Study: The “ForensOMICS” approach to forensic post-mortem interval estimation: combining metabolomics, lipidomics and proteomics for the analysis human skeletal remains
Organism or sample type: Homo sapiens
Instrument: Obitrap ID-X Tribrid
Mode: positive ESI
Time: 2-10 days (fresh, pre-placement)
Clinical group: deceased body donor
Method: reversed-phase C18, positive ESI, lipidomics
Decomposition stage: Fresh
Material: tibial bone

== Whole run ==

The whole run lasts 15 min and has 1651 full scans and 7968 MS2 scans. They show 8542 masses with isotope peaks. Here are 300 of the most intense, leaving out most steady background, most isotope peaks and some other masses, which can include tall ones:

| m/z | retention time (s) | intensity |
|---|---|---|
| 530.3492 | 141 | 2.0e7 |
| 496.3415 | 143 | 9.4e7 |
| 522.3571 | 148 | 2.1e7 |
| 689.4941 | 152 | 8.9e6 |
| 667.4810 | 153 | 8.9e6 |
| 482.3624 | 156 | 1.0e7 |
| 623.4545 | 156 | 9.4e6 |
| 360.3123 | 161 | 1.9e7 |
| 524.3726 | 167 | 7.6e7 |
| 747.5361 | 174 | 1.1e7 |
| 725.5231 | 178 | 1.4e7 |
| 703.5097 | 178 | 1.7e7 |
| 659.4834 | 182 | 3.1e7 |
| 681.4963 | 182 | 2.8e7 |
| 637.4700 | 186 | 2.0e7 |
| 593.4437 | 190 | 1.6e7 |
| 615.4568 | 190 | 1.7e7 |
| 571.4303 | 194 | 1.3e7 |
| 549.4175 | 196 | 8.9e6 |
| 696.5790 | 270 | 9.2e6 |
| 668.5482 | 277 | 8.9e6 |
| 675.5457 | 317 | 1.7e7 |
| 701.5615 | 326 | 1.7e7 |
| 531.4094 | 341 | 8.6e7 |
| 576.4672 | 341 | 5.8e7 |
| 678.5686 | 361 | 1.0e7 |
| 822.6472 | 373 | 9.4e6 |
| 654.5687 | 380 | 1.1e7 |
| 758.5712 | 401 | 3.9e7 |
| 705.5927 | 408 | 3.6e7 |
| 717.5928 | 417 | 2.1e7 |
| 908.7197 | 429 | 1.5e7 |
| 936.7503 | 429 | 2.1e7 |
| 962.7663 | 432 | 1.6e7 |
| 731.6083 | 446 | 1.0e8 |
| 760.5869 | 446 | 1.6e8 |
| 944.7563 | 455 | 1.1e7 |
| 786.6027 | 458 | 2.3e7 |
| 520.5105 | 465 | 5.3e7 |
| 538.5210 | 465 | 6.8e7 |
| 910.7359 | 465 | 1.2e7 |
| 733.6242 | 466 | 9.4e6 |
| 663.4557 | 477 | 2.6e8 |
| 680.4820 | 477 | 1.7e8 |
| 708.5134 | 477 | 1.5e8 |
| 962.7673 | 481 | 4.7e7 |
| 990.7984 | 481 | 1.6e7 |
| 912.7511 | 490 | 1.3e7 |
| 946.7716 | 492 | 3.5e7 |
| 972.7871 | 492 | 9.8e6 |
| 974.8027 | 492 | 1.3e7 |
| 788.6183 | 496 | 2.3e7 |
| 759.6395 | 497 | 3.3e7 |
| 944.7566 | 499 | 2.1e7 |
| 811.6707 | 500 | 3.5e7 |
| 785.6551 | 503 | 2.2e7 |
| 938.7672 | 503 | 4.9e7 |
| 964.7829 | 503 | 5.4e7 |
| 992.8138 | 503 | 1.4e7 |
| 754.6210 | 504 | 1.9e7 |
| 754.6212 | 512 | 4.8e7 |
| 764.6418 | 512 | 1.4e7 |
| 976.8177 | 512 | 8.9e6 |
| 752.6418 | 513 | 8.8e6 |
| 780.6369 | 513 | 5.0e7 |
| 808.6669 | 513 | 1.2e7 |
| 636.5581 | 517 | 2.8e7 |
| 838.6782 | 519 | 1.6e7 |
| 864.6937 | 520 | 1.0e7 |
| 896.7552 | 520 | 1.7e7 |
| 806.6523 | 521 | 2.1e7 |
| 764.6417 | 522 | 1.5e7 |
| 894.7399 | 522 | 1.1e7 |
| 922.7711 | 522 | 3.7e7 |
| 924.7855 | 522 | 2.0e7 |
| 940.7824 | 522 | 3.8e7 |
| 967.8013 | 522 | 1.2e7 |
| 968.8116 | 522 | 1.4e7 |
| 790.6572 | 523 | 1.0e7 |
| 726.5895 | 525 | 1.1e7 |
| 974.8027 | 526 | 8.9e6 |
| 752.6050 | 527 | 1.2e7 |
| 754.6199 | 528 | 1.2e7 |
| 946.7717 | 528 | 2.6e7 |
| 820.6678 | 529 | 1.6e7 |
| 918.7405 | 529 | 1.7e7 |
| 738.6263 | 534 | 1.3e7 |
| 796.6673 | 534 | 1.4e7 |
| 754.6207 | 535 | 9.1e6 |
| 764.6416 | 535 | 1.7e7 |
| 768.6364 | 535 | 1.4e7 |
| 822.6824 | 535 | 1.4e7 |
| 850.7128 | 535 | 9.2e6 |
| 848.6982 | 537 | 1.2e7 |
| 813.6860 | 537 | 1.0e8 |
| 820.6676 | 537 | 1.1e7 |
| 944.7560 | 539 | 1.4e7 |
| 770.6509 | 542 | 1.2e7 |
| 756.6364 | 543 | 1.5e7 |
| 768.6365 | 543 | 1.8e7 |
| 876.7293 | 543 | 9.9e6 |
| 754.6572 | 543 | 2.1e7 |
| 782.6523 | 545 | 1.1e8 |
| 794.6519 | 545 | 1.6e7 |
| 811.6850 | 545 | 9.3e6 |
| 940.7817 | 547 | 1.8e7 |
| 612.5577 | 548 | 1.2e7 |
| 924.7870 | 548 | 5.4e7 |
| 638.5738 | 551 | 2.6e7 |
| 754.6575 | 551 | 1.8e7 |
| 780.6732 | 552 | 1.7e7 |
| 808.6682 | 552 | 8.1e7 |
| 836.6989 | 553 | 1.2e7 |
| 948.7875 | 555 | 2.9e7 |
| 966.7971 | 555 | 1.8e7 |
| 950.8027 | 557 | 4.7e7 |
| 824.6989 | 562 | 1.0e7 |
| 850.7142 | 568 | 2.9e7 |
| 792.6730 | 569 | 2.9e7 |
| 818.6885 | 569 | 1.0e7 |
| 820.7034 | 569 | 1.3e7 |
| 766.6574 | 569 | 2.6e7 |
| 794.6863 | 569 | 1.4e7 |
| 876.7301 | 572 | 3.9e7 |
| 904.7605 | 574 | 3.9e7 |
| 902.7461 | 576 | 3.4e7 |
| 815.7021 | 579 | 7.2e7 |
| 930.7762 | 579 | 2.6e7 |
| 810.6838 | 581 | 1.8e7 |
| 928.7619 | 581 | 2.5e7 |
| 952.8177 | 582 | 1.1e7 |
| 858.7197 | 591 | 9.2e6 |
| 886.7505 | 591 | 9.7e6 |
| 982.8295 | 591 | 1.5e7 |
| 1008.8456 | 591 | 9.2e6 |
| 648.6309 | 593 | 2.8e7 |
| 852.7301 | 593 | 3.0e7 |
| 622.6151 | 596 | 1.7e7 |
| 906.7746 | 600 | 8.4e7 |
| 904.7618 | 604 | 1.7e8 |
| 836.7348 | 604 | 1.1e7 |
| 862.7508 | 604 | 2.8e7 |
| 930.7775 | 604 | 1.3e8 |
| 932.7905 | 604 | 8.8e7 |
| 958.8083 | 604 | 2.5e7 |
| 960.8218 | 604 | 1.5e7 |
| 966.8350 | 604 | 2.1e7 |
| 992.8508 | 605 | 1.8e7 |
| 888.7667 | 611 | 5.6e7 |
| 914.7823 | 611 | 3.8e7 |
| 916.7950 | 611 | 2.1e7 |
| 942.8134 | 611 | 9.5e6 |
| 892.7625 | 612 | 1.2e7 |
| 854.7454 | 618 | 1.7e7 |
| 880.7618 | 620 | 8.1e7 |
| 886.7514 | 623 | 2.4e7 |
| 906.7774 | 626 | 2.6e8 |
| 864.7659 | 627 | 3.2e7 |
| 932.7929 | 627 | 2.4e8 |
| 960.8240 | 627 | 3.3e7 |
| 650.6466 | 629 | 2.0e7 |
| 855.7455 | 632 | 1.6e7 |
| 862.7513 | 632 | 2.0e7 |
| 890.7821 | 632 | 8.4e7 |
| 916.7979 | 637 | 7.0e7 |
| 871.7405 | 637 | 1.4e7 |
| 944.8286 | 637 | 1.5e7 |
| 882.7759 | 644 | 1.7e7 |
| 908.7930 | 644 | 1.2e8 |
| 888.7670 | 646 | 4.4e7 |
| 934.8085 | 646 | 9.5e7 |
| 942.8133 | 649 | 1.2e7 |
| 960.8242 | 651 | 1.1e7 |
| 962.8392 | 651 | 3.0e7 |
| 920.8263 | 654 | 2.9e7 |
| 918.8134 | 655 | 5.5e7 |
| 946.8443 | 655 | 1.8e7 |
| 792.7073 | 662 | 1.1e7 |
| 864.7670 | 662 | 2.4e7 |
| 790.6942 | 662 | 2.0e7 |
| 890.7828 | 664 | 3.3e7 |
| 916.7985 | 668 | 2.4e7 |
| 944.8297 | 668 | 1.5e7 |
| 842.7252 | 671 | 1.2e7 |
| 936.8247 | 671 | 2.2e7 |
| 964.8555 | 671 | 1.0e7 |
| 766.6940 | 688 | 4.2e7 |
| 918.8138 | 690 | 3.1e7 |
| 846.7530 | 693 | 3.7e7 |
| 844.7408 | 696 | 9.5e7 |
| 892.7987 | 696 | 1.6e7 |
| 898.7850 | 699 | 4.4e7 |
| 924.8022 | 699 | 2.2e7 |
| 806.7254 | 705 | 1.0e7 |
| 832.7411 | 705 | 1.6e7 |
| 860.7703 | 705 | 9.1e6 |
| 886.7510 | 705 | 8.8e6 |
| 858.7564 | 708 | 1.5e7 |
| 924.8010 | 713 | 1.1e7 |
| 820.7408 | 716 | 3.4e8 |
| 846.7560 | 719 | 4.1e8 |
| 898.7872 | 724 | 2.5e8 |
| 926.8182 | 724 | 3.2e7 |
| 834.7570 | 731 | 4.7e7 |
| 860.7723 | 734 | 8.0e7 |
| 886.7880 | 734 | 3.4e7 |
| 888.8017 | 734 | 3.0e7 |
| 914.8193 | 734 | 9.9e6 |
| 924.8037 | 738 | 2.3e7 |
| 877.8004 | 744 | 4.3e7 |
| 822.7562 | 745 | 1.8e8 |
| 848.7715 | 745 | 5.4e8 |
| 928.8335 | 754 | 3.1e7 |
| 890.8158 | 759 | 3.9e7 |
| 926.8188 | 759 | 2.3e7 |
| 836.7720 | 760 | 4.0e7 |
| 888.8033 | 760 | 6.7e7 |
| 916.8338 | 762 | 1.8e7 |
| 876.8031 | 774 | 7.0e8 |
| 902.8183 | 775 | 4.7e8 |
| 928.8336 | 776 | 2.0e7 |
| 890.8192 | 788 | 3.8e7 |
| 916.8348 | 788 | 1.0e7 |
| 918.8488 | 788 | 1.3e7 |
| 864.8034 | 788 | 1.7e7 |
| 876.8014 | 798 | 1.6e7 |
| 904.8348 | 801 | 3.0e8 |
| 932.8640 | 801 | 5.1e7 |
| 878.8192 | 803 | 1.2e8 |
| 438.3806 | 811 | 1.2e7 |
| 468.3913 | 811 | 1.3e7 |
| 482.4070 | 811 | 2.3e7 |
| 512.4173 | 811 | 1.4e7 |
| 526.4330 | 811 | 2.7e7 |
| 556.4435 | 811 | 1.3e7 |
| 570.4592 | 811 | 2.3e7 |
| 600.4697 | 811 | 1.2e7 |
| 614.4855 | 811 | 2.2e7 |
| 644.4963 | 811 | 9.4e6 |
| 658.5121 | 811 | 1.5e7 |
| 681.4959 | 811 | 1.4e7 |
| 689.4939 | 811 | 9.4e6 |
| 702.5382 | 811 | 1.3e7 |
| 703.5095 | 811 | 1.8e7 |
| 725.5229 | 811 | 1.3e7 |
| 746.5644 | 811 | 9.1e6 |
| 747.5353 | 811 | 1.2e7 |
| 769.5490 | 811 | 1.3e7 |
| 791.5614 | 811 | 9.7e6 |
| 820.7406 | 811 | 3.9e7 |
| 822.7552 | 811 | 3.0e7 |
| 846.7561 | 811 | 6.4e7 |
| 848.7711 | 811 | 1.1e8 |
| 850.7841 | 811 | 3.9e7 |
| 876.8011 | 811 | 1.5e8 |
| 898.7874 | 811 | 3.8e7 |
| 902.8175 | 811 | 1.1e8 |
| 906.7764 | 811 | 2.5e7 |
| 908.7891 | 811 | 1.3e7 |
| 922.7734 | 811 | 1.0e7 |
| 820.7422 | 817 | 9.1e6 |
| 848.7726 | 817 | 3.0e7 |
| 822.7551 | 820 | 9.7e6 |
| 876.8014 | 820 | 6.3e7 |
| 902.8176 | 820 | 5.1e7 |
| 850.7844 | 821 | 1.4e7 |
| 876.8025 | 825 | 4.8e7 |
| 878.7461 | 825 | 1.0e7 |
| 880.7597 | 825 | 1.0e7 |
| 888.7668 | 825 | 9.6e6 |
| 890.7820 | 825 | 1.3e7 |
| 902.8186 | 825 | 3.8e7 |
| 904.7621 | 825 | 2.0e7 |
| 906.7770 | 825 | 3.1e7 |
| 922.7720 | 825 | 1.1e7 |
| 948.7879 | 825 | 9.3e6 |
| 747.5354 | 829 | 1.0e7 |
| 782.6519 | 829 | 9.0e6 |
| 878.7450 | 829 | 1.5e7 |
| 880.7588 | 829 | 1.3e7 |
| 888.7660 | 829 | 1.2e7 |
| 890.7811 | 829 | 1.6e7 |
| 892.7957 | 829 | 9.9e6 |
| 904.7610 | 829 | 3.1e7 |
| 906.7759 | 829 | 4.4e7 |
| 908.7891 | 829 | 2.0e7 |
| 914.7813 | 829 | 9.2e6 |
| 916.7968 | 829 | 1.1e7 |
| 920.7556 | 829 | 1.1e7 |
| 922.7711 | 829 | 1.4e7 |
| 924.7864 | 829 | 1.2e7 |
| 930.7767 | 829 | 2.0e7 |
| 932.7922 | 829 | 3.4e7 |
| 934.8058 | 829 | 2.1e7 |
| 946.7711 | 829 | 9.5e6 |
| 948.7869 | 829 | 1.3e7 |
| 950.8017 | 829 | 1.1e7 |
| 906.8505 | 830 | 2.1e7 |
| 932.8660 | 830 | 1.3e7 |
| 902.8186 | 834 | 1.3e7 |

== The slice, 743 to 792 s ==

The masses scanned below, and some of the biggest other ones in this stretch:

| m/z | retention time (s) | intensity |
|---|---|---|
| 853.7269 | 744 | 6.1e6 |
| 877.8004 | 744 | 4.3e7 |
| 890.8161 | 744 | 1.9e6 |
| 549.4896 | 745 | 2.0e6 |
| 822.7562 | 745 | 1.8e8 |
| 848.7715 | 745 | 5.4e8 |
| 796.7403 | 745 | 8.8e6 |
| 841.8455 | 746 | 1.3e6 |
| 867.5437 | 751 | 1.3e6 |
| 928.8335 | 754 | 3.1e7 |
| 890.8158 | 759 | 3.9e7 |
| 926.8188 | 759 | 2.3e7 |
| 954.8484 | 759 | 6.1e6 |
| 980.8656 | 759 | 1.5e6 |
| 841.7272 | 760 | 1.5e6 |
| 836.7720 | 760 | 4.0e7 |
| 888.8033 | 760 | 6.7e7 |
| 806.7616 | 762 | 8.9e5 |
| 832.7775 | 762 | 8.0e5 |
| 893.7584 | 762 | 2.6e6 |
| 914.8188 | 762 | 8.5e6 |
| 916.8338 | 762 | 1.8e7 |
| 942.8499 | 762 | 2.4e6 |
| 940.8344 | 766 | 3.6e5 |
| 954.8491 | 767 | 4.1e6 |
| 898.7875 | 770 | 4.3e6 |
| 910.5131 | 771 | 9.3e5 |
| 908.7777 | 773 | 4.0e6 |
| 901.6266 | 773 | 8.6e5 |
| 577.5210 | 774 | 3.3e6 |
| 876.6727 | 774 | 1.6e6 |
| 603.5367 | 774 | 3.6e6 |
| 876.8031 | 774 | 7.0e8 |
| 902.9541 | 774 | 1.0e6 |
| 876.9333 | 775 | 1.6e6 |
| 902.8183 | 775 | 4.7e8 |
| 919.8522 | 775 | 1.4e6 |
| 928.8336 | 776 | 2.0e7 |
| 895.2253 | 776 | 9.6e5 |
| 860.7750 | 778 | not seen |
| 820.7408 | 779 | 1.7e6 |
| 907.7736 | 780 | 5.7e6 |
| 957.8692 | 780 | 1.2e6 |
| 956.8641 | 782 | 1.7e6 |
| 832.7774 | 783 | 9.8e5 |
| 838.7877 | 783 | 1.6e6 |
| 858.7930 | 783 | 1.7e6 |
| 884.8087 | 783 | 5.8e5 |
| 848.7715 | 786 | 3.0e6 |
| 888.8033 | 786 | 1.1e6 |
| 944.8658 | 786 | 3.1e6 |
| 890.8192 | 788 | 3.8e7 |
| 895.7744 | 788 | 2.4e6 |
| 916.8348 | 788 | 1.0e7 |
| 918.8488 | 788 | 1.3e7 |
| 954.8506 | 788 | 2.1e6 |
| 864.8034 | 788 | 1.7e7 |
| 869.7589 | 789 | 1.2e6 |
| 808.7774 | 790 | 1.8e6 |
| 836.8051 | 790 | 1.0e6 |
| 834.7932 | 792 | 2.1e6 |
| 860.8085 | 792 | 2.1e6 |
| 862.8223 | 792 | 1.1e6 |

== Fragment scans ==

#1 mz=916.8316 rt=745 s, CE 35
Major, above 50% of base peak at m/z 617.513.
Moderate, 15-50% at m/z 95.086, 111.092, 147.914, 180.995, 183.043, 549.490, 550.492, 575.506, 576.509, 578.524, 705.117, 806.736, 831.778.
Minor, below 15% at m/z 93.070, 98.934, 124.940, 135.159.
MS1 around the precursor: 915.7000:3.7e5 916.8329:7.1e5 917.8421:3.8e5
Tentative composition C58H110NO6+.
Assigned peaks:
- 93.070 = C7H9+
- 95.086 = C7H11+
- 183.043 = C12H7O2+
- 549.490 = C35H65O4+
- 575.506 = C37H67O4+
- 576.509 = C37H68O4+•
- 617.513 = C39H69O5+
- 831.778 = C54H103O5+

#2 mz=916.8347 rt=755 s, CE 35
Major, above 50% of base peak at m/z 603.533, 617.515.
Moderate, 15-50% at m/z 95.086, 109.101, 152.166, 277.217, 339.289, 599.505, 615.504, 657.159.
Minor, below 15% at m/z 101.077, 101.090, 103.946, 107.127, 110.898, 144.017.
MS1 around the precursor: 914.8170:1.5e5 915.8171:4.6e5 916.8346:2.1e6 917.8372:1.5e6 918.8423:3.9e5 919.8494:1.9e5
Ion C58H110NO6+, likely [M+NH4]+ of C58H106O6; structure open. (p = 0.96). Class: Glycerolipids.
Assigned peaks:
- 95.086 = C7H11+
- 109.101 = C8H13+
- 277.217 = C18H29O2+
- 339.289 = C21H39O3+
- 603.533 = C39H71O4+
- 617.515 = C39H69O5+

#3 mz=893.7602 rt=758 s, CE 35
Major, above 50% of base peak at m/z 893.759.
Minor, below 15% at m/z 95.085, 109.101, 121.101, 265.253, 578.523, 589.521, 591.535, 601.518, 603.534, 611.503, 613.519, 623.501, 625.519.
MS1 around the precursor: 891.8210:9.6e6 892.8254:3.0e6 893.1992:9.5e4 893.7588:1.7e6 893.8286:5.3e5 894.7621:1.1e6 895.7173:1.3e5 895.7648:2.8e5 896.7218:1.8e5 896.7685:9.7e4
Tentative composition C56H102NaO6+.
Assigned peaks:
- 95.085 = C7H11+
- 109.101 = C8H13+
- 265.253 = C18H33O+
- 589.521 = C38H69O4+
- 591.535 = C38H71O4+
- 623.501 = C39H68NaO4+
- 893.759 = C56H102NaO6+ (precursor)

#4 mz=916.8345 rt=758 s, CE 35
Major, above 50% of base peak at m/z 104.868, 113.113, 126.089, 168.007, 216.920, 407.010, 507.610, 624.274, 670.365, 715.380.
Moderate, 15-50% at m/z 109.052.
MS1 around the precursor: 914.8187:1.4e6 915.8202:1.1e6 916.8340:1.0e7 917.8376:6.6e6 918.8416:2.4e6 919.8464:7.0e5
Tentative composition C58H110NO6+. Much of the strong signal is not assigned to this ion.

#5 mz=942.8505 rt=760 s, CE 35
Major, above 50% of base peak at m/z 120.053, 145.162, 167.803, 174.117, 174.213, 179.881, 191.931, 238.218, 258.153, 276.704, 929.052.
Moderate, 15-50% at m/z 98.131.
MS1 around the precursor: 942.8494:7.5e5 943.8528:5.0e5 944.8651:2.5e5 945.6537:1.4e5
Tentative composition C60H112NO6+. Much of the strong signal is not assigned to this ion.

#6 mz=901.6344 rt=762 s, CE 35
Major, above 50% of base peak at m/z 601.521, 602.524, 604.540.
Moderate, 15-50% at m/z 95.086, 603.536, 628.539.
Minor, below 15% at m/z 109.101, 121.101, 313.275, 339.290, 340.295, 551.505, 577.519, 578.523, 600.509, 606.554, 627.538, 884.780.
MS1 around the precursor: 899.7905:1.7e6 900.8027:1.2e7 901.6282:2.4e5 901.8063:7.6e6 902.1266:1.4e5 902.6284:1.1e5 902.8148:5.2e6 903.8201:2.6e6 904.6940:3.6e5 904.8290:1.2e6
By mass alone: 109.101 C8H13+, 95.086 C7H11+. No confident formula. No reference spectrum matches. The spectrum may be mixed.

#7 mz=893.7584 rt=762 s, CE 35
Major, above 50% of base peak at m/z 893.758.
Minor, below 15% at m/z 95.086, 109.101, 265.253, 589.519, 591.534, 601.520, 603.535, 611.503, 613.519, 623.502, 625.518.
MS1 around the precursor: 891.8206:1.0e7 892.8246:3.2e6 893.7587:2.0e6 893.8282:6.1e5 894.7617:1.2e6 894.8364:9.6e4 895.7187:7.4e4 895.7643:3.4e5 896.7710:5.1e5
Tentative composition C56H102NaO6+.
Assigned peaks:
- 95.086 = C7H11+
- 109.101 = C8H13+
- 265.253 = C18H33O+
- 601.520 = C39H69O4+
- 623.502 = C39H68NaO4+
- 893.758 = C56H102NaO6+ (precursor)

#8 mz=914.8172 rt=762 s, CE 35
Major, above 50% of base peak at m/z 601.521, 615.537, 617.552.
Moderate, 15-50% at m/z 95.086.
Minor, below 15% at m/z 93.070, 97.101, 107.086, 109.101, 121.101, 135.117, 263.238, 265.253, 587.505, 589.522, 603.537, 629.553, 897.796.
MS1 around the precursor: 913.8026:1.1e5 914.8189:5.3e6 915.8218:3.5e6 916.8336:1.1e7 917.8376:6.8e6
Level 3: TG 55:4 | C58H104O6 | [M+NH4]+. Sum composition; the individual chains are not resolved.
Assigned peaks:
- 93.070 = C7H9+
- 95.086 = C7H11+
- 97.101 = C7H13+
- 107.086 = C8H11+
- 109.101 = C8H13+
- 263.238 = C18H31O+
- 265.253 = C18H33O+
- 587.505 = C38H67O4+
- 589.522 = C38H69O4+
- 601.521 = C39H69O4+
- 603.537 = C39H71O4+
- 615.537 = C40H71O4+
- 617.552 = C40H73O4+
- 629.553 = C41H73O4+

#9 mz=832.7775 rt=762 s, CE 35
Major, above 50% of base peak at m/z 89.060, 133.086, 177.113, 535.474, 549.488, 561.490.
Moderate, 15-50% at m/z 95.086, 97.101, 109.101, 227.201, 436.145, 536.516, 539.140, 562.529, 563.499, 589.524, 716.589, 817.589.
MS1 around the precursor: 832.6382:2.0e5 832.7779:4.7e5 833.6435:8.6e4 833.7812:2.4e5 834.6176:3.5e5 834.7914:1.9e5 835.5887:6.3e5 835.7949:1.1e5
Tentative composition C53H102NO5+. (p = 0.61).
Assigned peaks:
- 95.086 = C7H11+
- 97.101 = C7H13+
- 109.101 = C8H13+
- 227.201 = C14H27O2+
- 535.474 = C34H63O4+
- 549.488 = C35H65O4+
- 561.490 = C36H65O4+

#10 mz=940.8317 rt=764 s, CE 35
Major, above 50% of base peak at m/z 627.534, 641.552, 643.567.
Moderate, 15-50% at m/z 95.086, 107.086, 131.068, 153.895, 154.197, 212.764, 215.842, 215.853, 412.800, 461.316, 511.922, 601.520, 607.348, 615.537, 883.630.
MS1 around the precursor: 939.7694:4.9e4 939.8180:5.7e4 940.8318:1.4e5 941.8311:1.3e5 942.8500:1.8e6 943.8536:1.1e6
Ion C60H110NO6+, likely [M+NH4]+ of C60H106O6; structure open. (p = 0.97). Class: Glycerolipids.
Assigned peaks:
- 95.086 = C7H11+
- 107.086 = C8H11+
- 601.520 = C39H69O4+
- 615.537 = C40H71O4+
- 627.534 = C41H71O4+
- 641.552 = C42H73O4+
- 643.567 = C42H75O4+

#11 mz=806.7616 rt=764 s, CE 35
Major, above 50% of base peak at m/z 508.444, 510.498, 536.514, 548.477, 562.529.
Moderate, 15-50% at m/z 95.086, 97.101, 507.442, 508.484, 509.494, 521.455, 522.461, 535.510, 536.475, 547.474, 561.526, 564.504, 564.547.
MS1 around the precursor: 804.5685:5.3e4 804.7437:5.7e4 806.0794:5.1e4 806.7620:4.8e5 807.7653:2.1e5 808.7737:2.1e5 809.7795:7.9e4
Tentative composition C51H100NO5+.

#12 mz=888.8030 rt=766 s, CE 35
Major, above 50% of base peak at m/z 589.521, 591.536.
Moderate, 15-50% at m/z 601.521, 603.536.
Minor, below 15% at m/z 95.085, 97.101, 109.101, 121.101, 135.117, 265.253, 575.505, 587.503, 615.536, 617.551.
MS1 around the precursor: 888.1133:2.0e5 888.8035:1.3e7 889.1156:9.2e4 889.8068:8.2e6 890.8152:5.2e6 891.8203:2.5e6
[M+NH4]+ of TG 53:3, C56H102O6 (rule-based lipid annotation).
Assigned peaks:
- 95.085 = C7H11+
- 97.101 = C7H13+
- 109.101 = C8H13+
- 265.253 = C18H33O+
- 575.505 = C37H67O4+
- 587.503 = C38H67O4+
- 589.521 = C38H69O4+
- 591.536 = C38H71O4+
- 601.521 = C39H69O4+
- 603.536 = C39H71O4+
- 615.536 = C40H71O4+
- 617.551 = C40H73O4+

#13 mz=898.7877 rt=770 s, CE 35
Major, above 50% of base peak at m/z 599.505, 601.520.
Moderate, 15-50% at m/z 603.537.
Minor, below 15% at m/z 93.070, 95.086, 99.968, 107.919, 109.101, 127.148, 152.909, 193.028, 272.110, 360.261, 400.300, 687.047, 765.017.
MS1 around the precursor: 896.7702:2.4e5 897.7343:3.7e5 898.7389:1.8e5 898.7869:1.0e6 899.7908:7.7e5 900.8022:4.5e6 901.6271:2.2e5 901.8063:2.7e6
Ion C57H104NO6+, likely [M+NH4]+ of C57H100O6; structure open. (p = 0.94). Class: Glycerolipids.
Assigned peaks:
- 93.070 = C7H9+
- 95.086 = C7H11+
- 109.101 = C8H13+
- 127.148 = C9H19+
- 400.300 = C29H38N+
- 599.505 = C39H67O4+
- 601.520 = C39H69O4+
- 603.537 = C39H71O4+

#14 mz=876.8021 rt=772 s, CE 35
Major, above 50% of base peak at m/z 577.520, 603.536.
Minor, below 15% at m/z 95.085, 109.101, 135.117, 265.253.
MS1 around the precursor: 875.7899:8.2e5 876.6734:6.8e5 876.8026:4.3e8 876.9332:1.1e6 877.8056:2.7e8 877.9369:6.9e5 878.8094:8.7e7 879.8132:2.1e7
Level 3: TG 52:2 | C55H102O6 | [M+NH4]+.
Assigned peaks:
- 95.085 = C7H11+
- 109.101 = C8H13+
- 265.253 = C18H33O+
- 577.520 = C37H69O4+
- 603.536 = C39H71O4+

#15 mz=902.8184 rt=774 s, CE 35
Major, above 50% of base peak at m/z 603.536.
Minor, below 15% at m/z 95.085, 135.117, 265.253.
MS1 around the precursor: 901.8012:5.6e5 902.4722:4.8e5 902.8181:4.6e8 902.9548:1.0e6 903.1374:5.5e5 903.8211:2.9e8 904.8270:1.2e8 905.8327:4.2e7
[M+NH4]+ of TG 54:3, C57H104O6 (rule-based lipid annotation). Sum composition; the individual chains are not resolved.
Assigned peaks:
- 95.085 = C7H11+
- 265.253 = C18H33O+
- 603.536 = C39H71O4+

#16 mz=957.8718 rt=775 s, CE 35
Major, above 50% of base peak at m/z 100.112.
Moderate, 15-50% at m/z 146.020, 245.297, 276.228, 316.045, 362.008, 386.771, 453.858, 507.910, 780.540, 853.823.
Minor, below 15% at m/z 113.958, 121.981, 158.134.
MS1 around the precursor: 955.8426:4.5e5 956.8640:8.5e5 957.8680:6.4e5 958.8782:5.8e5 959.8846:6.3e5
Tentative composition C61H114NO6+. The selected precursor is its M+1 isotope peak.

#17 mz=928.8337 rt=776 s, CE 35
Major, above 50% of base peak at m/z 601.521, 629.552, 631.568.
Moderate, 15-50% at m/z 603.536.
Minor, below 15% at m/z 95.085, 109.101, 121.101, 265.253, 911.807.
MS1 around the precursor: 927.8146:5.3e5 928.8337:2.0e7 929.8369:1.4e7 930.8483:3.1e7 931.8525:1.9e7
Lipid: TG 56:4 (C59H106O6, [M+NH4]+).
Assigned peaks:
- 95.085 = C7H11+
- 109.101 = C8H13+
- 265.253 = C18H33O+
- 601.521 = C39H69O4+
- 603.536 = C39H71O4+
- 629.552 = C41H73O4+
- 631.568 = C41H75O4+
- 911.807 = C59H107O6+

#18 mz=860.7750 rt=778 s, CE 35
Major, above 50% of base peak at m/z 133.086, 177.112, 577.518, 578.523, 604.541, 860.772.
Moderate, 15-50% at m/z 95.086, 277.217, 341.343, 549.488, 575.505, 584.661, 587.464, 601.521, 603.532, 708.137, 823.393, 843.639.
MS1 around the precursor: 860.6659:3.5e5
[M+NH4]+ of TG 51:3, C54H98O6 (rule-based lipid annotation).
Assigned peaks:
- 95.086 = C7H11+
- 277.217 = C18H29O2+
- 549.488 = C35H65O4+
- 575.505 = C37H67O4+
- 577.518 = C37H69O4+
- 601.521 = C39H69O4+
- 604.541 = C39H72O4+•
- 860.772 = C54H102NO6+ (precursor)

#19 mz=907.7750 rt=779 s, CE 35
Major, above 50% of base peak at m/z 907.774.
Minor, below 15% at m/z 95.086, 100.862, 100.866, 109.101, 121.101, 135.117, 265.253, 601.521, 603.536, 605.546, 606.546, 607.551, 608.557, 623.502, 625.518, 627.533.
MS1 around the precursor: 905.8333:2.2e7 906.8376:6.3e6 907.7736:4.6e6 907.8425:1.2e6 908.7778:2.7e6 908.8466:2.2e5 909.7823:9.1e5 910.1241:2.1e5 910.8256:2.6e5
Ion C57H104NaO6+, likely [M+Na]+ of C57H104O6; structure open. (p = 0.97). Class: Glycerolipids.
Assigned peaks:
- 95.086 = C7H11+
- 109.101 = C8H13+
- 265.253 = C18H33O+
- 601.521 = C39H69O4+
- 603.536 = C39H71O4+
- 605.546 = C37H74NaO4+
- 623.502 = C39H68NaO4+
- 907.774 = C57H104NaO6+ (precursor)

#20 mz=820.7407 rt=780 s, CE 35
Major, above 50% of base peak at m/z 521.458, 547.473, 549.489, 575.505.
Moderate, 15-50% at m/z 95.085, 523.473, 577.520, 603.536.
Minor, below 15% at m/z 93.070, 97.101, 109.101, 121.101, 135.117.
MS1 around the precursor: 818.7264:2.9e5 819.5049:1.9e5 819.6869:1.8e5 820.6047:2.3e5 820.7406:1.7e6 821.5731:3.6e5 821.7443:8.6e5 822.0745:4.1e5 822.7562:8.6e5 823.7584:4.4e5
[M+NH4]+ of TG 48:2, C51H94O6 (rule-based lipid annotation).
Assigned peaks:
- 93.070 = C7H9+
- 95.085 = C7H11+
- 97.101 = C7H13+
- 109.101 = C8H13+
- 521.458 = C33H61O4+
- 523.473 = C33H63O4+
- 547.473 = C35H63O4+
- 549.489 = C35H65O4+
- 575.505 = C37H67O4+
- 577.520 = C37H69O4+
- 603.536 = C39H71O4+

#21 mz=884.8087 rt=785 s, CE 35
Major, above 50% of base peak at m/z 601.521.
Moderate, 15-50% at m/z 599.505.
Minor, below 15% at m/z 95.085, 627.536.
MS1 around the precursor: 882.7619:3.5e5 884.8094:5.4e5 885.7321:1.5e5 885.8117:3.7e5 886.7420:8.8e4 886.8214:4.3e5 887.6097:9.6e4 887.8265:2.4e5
Ion C57H106NO5+, likely [M+NH4]+ of C57H102O5; structure open. (p = 0.93). Class: Glycerolipids.
Assigned peaks:
- 95.085 = C7H11+
- 599.505 = C39H67O4+
- 601.521 = C39H69O4+
- 627.536 = C41H71O4+

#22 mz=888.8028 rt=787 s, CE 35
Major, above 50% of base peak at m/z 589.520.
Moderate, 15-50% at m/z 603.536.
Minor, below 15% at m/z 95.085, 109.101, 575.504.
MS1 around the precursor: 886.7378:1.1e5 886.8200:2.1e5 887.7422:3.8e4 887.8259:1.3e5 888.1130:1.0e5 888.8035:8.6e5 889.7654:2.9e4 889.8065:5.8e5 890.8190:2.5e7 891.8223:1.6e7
Level 3: TG 53:3 | C56H102O6 | [M+NH4]+.
Assigned peaks:
- 95.085 = C7H11+
- 109.101 = C8H13+
- 575.504 = C37H67O4+
- 589.520 = C38H69O4+
- 603.536 = C39H71O4+

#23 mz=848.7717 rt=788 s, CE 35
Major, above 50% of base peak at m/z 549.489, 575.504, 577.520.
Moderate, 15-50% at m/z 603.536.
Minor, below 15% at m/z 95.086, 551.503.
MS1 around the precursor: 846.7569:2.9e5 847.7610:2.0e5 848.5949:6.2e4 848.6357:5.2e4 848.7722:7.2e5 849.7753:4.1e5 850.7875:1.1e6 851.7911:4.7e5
[M+NH4]+ of TG 50:2, C53H98O6 (rule-based lipid annotation).
Assigned peaks:
- 95.086 = C7H11+
- 549.489 = C35H65O4+
- 551.503 = C35H67O4+
- 575.504 = C37H67O4+
- 577.520 = C37H69O4+
- 603.536 = C39H71O4+

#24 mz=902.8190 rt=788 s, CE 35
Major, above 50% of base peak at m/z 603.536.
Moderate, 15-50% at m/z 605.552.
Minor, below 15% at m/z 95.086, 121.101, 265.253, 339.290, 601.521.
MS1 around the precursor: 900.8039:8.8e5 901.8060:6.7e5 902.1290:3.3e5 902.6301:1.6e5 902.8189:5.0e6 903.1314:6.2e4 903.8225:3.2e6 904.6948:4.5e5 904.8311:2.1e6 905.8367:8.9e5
Level 3: TG 54:3 | C57H104O6 | [M+NH4]+.
Assigned peaks:
- 95.086 = C7H11+
- 265.253 = C18H33O+
- 339.290 = C21H39O3+
- 601.521 = C39H69O4+
- 603.536 = C39H71O4+
- 605.552 = C39H73O4+

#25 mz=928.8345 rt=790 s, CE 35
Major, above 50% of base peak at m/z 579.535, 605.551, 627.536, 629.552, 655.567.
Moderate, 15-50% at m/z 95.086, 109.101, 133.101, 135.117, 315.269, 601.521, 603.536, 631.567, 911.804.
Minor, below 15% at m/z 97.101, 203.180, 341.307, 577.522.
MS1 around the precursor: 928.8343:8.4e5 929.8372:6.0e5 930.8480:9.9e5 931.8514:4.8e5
Lipid: TG 56:4 (C59H106O6, [M+NH4]+).
Assigned peaks:
- 95.086 = C7H11+
- 97.101 = C7H13+
- 109.101 = C8H13+
- 133.101 = C10H13+
- 203.180 = C15H23+
- 315.269 = C22H35O+
- 341.307 = C21H41O3+
- 579.535 = C37H71O4+
- 601.521 = C39H69O4+
- 603.536 = C39H71O4+
- 605.551 = C39H73O4+
- 627.536 = C41H71O4+
- 629.552 = C41H73O4+
- 631.567 = C41H75O4+
- 655.567 = C43H75O4+
- 911.804 = C59H107O6+

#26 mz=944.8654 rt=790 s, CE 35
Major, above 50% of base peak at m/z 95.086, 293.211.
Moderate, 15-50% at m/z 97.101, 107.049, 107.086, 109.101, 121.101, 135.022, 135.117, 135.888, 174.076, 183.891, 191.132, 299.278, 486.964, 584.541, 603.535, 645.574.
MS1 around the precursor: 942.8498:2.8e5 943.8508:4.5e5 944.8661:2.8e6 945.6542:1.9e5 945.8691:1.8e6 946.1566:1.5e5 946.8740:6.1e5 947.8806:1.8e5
Ion formula C60H114NO6+; adduct and structure open. (p = 0.90). Class: Glycerolipids.
Assigned peaks:
- 95.086 = C7H11+
- 97.101 = C7H13+
- 107.049 = C7H7O+
- 107.086 = C8H11+
- 109.101 = C8H13+
- 174.076 = C7H12NO4+
- 293.211 = C18H29O3+
- 584.541 = C39H70NO2+
- 603.535 = C39H71O4+

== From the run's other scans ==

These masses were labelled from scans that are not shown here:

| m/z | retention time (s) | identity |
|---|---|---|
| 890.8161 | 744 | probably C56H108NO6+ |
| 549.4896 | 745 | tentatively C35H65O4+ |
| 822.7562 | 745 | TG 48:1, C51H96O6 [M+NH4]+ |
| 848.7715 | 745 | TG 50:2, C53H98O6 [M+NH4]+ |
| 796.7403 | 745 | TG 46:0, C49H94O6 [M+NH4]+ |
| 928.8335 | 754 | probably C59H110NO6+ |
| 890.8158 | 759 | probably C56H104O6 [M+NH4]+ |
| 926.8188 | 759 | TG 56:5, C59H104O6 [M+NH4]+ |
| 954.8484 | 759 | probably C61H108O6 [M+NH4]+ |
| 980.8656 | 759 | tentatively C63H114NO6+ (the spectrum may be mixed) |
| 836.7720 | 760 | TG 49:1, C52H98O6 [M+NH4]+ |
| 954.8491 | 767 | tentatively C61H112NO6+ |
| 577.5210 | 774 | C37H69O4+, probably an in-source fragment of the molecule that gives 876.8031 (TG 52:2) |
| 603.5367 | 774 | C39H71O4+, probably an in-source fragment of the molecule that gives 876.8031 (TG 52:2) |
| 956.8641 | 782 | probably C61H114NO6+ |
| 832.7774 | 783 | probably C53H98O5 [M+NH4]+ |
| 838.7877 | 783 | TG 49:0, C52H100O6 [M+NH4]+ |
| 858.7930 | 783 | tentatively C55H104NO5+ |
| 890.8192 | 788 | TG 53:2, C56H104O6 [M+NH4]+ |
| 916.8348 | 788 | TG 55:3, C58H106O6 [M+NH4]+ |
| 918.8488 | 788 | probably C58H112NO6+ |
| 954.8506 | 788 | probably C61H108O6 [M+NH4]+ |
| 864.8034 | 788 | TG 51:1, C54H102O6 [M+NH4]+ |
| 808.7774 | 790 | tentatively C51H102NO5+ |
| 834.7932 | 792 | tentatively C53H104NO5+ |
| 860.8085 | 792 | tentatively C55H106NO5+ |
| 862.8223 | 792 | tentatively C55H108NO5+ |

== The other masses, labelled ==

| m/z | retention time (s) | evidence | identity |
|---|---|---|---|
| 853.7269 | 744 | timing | probably [M+Na]+ of the molecule that gives 848.7715 (TG 50:2) |
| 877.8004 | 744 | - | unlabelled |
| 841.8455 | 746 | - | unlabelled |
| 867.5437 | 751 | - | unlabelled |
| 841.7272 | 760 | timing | probably [M+Na]+ of the molecule that gives 836.7720 (TG 49:1) |
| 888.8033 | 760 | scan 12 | TG 53:3, C56H102O6 [M+NH4]+ |
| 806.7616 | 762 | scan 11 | tentatively C51H100NO5+ |
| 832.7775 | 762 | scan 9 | tentatively C53H102NO5+ |
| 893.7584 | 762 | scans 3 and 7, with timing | probably [M+Na]+ of the molecule that gives 888.8033 (TG 53:3) |
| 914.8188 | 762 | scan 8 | TG 55:4, C58H104O6 [M+NH4]+ |
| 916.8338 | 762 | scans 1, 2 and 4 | probably C58H106O6 [M+NH4]+ |
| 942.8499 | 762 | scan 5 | tentatively C60H112NO6+ (the spectrum may be mixed) |
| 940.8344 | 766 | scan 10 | probably C60H106O6 [M+NH4]+ |
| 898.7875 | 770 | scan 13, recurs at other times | probably C57H100O6 [M+NH4]+ (perhaps background, or a peak's tail) |
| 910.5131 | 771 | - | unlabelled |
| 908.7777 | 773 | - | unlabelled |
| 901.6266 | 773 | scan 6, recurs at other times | unlabelled (perhaps background, or a peak's tail) |
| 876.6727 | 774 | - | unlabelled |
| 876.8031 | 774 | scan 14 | TG 52:2, C55H102O6 [M+NH4]+ |
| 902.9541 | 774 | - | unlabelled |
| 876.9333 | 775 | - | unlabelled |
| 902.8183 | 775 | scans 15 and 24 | TG 54:3, C57H104O6 [M+NH4]+ |
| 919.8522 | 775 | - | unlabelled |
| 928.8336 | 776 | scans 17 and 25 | TG 56:4, C59H106O6 [M+NH4]+ |
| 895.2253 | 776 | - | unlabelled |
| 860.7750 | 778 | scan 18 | TG 51:3, C54H98O6 [M+NH4]+ (not in the survey scan, so doubtful) |
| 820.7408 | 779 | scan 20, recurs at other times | TG 48:2, C51H94O6 [M+NH4]+ (perhaps background, or a peak's tail) |
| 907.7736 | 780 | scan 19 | probably C57H104O6 [M+Na]+ |
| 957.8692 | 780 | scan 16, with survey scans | probably an isotope peak of 956.8641 |
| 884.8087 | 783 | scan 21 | probably C57H102O5 [M+NH4]+ |
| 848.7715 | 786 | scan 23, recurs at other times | TG 50:2, C53H98O6 [M+NH4]+ (perhaps background, or a peak's tail) |
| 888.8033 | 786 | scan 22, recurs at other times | TG 53:3, C56H102O6 [M+NH4]+ (perhaps background, or a peak's tail) |
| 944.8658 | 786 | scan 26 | C60H114NO6+ |
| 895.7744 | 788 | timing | probably [M+Na]+ of the molecule that gives 890.8192 (TG 53:2) |
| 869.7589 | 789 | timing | probably [M+Na]+ of the molecule that gives 864.8034 (TG 51:1) |
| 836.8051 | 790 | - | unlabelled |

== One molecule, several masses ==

- At 745 s, 2 masses probably come from one molecule, TG 50:2 (C53H98O6): 848.7715 [M+NH4]+ and 853.7269 [M+Na]+.
- At 760 s, 2 masses probably come from one molecule, TG 53:3 (C56H102O6): 888.8033 [M+NH4]+ and 893.7584 [M+Na]+.
- At 760 s, 2 masses probably come from one molecule, TG 49:1 (C52H98O6): 836.7720 [M+NH4]+ and 841.7272 [M+Na]+.
- At 774 s, 3 masses probably come from one molecule, TG 52:2 (C55H102O6): 876.8031 [M+NH4]+, 577.5210 fragment and 603.5367 fragment.
- At 788 s, 2 masses probably come from one molecule, TG 53:2 (C56H104O6): 890.8192 [M+NH4]+ and 895.7744 [M+Na]+.
- At 788 s, 2 masses probably come from one molecule, TG 51:1 (C54H102O6): 864.8034 [M+NH4]+ and 869.7589 [M+Na]+.